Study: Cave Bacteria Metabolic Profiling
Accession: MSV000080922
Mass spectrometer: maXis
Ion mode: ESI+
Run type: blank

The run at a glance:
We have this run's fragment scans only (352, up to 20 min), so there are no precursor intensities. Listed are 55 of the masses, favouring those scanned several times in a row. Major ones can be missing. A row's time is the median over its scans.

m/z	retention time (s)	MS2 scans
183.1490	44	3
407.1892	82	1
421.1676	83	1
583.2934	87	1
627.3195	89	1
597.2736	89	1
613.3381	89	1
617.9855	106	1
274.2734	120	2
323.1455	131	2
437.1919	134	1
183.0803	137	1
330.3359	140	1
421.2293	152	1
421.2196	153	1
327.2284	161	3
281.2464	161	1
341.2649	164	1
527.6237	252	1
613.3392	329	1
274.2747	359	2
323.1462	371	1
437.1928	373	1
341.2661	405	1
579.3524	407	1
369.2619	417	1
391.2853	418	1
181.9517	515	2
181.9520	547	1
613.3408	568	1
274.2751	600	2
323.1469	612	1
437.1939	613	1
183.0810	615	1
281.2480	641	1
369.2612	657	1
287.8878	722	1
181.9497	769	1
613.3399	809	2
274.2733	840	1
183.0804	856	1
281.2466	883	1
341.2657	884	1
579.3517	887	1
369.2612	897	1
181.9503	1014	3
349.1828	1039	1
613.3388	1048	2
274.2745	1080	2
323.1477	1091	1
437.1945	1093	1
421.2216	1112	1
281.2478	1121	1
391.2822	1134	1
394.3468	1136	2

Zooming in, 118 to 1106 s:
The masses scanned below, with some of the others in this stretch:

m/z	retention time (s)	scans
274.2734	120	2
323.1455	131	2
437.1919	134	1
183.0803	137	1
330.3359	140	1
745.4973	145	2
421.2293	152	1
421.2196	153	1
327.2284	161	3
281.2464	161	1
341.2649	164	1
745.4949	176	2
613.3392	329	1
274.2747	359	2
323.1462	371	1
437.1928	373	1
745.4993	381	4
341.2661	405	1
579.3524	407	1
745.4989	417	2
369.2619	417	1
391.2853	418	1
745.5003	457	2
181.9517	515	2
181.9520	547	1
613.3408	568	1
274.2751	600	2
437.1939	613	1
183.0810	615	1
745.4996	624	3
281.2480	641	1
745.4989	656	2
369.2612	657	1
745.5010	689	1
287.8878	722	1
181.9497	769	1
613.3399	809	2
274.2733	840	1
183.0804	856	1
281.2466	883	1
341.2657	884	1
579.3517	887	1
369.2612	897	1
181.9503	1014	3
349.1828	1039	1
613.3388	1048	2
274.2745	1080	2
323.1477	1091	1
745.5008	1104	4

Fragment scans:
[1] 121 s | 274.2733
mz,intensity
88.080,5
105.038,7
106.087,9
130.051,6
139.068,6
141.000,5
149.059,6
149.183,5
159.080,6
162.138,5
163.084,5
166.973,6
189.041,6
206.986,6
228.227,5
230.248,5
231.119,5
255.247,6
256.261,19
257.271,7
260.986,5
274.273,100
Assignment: Tentative composition C16H36NO2+.

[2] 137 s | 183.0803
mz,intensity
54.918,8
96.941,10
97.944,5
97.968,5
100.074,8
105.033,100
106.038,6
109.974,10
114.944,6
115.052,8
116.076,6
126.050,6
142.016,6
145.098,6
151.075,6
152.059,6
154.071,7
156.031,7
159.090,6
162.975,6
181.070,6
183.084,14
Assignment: Tentative composition C13H11O+. Estimated probability 0.85.
Fragment ions:
105.033 = C7H5O+ (loss of C6H6)
Possible structures for C13H10O [M+H]+ (probability):
Benzophenone, O=C(c1ccccc1)c1ccccc1 (24%)
Atractylodin, CC=CC#CC#CC=Cc1ccco1 (16%)
C=CCC#CC#CC=Cc1ccco1 (in silico) (4%)
none of these (56%)

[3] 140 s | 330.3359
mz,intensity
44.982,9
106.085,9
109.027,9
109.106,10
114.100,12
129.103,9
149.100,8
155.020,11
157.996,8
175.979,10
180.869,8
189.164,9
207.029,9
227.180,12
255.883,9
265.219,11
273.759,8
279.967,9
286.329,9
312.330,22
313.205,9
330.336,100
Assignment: Tentative composition C20H44NO2+. A better scan would help confirm this.

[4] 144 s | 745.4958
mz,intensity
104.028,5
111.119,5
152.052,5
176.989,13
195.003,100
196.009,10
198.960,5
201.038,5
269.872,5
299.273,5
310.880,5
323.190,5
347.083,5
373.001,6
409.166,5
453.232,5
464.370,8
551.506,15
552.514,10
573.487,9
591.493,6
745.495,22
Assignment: C38H75NaO10P+; most likely C38H75O10P as [M+Na]+. No structure assigned. Estimated probability 0.74. Class: Glycerophospholipids.

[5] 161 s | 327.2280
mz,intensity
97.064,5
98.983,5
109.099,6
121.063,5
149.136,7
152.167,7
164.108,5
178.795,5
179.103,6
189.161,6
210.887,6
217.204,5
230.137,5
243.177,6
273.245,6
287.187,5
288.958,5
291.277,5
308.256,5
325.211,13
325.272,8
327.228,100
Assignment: Ion formula C20H32NaO2+; adduct and structure open. This ion alone may not settle the call.

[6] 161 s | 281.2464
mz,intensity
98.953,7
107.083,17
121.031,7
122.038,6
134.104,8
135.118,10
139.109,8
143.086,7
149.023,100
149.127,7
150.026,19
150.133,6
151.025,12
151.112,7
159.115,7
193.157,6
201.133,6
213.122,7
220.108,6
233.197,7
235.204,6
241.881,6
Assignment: Small ions: 135.118 C10H15+.

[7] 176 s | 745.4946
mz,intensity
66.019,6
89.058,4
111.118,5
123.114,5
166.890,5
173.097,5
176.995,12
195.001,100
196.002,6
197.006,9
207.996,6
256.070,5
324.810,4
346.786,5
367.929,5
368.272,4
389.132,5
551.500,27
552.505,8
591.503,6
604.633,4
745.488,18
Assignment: Tentative composition C38H75NaO10P+.
Fragment ions:
173.097 = C12H13O+
111.118 = C8H15+

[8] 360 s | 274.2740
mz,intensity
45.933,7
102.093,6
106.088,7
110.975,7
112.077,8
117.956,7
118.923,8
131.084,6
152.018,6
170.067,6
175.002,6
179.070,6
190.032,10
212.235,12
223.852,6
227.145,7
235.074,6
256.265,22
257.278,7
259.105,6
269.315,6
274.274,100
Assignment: Tentative composition C16H36NO2+.

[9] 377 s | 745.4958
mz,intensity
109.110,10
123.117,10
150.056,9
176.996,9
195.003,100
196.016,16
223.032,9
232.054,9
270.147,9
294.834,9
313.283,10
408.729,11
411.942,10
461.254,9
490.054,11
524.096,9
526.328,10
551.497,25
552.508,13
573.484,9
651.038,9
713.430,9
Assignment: Tentative composition C38H75NaO10P+.
Fragment ions:
461.254 = C19H42O10P+
195.003 = C3H9NaO6P+
123.117 = C9H15+

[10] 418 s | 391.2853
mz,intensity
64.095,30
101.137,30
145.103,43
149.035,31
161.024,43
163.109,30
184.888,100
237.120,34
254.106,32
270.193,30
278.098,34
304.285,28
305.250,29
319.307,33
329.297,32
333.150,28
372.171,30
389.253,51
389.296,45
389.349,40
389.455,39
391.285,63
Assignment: Tentative composition C24H39O4+. A better scan would help confirm this. Some main peaks are unassigned, so the spectrum may be mixed.

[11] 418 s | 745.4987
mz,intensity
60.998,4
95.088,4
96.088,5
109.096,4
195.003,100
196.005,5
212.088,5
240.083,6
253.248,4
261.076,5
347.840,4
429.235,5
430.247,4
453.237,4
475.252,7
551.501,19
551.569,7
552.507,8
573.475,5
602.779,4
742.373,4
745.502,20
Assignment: Tentative composition C38H75NaO10P+.
Fragment ions:
745.502 = C38H75NaO10P+ precursor
429.235 = C20H39NaO6P+
195.003 = C3H9NaO6P+

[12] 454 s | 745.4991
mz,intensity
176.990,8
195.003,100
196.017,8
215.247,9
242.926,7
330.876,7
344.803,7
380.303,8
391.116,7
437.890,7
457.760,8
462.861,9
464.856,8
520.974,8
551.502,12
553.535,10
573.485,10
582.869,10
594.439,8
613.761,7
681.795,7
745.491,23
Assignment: C38H75NaO10P+; most likely C38H75O10P as [M+Na]+. No structure assigned. Estimated probability 0.74. Class: Glycerophospholipids.
Fragment ions:
745.491 = C38H75NaO10P+ precursor
553.535 = C37H70NaO+
195.003 = C3H9NaO6P+

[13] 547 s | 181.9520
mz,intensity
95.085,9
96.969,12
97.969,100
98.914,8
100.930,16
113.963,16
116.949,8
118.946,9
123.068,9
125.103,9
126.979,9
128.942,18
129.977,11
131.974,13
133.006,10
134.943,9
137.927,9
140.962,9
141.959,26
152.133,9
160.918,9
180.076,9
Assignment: Likely inorganic or metal-containing ion. A better scan would help confirm this. Estimated probability 0.75.

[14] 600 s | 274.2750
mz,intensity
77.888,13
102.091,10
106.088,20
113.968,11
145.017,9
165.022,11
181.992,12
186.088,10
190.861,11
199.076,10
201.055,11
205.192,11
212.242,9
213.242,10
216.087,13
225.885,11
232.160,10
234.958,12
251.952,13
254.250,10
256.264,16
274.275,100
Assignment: Tentative composition C16H36NO2+.

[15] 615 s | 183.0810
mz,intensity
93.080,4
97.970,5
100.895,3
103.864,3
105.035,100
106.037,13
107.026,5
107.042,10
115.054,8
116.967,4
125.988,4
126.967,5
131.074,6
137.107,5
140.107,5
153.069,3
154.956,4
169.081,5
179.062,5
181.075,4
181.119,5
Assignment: C13H11O+; most likely C13H10O as [M+H]+. No structure assigned. A better scan would help confirm this. Estimated probability 0.81.
Fragment ions:
115.054 = C9H7+ (loss of C4H4O)
105.035 = C7H5O+ (loss of C6H6)
Possible structures for C13H10O [M+H]+ (probability):
Benzophenone, O=C(c1ccccc1)c1ccccc1 (35%)
none of these (65%)

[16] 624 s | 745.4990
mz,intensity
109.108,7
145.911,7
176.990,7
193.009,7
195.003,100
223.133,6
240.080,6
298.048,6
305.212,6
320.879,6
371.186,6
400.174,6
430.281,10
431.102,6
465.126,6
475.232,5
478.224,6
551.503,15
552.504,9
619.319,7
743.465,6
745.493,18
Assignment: Tentative composition C38H75NaO10P+.
Fragment ions:
745.493 = C38H75NaO10P+ precursor
195.003 = C3H9NaO6P+

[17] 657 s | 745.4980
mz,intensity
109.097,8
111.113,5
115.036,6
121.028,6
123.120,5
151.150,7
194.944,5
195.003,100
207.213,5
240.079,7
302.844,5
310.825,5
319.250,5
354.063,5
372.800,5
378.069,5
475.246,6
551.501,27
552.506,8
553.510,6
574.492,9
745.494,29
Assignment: Tentative composition C38H75NaO10P+.
Fragment ions:
745.494 = C38H75NaO10P+ precursor
475.246 = C21H41NaO8P+
207.213 = C15H27+
121.028 = C7H5O2+
115.036 = C3H8NaO3+

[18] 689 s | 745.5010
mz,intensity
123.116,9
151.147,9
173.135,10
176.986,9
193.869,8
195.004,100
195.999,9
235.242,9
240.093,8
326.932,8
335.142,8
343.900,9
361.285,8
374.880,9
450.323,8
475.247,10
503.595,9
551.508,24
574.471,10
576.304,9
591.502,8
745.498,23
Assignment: Tentative composition C38H75NaO10P+.
Fragment ions:
745.498 = C38H75NaO10P+ precursor
123.116 = C9H15+

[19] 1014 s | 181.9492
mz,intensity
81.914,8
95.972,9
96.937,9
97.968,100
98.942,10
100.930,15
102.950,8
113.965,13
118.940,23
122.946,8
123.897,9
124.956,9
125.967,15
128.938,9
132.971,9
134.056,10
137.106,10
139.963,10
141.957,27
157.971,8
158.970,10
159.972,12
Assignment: Likely inorganic or metal-containing ion. A better scan would help confirm this. Estimated probability 0.76.

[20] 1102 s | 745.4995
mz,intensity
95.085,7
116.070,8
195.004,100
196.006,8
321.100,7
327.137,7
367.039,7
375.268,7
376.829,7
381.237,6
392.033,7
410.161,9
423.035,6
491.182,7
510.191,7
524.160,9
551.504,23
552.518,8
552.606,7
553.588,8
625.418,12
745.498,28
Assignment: C38H75NaO10P+; most likely C38H75O10P as [M+Na]+. No structure assigned. Estimated probability 0.74. Class: Glycerophospholipids.

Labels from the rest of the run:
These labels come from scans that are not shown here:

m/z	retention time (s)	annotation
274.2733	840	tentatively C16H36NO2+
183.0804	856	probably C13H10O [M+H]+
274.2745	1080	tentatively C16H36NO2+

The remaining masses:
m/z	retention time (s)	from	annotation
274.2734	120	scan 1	tentatively C16H36NO2+
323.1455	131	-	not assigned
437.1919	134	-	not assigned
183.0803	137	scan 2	tentatively C13H11O+
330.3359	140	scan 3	tentatively C20H44NO2+
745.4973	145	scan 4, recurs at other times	probably C38H75O10P [M+Na]+ (perhaps background, or a peak's tail)
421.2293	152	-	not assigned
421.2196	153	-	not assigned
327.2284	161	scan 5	probably C20H32NaO2+
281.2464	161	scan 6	not assigned
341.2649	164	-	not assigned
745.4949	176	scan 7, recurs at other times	tentatively C38H75NaO10P+ (perhaps background, or a peak's tail)
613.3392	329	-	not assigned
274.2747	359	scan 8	tentatively C16H36NO2+
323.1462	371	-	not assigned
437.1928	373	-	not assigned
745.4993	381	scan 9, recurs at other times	tentatively C38H75NaO10P+ (perhaps background, or a peak's tail)
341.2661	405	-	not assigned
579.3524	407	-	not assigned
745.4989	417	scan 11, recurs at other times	tentatively C38H75NaO10P+ (perhaps background, or a peak's tail)
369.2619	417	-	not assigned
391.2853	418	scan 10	tentatively C24H39O4+ (the spectrum may be mixed)
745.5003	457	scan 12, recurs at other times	probably C38H75O10P [M+Na]+ (perhaps background, or a peak's tail)
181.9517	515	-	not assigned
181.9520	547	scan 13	probably an inorganic or metal-containing ion
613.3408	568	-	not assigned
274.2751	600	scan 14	tentatively C16H36NO2+
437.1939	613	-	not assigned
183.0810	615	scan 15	probably C13H10O [M+H]+
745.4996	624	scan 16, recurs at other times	tentatively C38H75NaO10P+ (perhaps background, or a peak's tail)
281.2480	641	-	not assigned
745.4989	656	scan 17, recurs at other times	tentatively C38H75NaO10P+ (perhaps background, or a peak's tail)
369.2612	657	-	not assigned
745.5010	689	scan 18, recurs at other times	tentatively C38H75NaO10P+ (perhaps background, or a peak's tail)
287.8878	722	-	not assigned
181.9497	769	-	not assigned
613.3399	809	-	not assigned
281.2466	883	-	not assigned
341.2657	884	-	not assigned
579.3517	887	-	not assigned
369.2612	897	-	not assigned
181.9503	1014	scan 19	probably an inorganic or metal-containing ion
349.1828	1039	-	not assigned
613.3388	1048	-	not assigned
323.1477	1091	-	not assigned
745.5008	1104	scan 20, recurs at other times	probably C38H75O10P [M+Na]+ (perhaps background, or a peak's tail)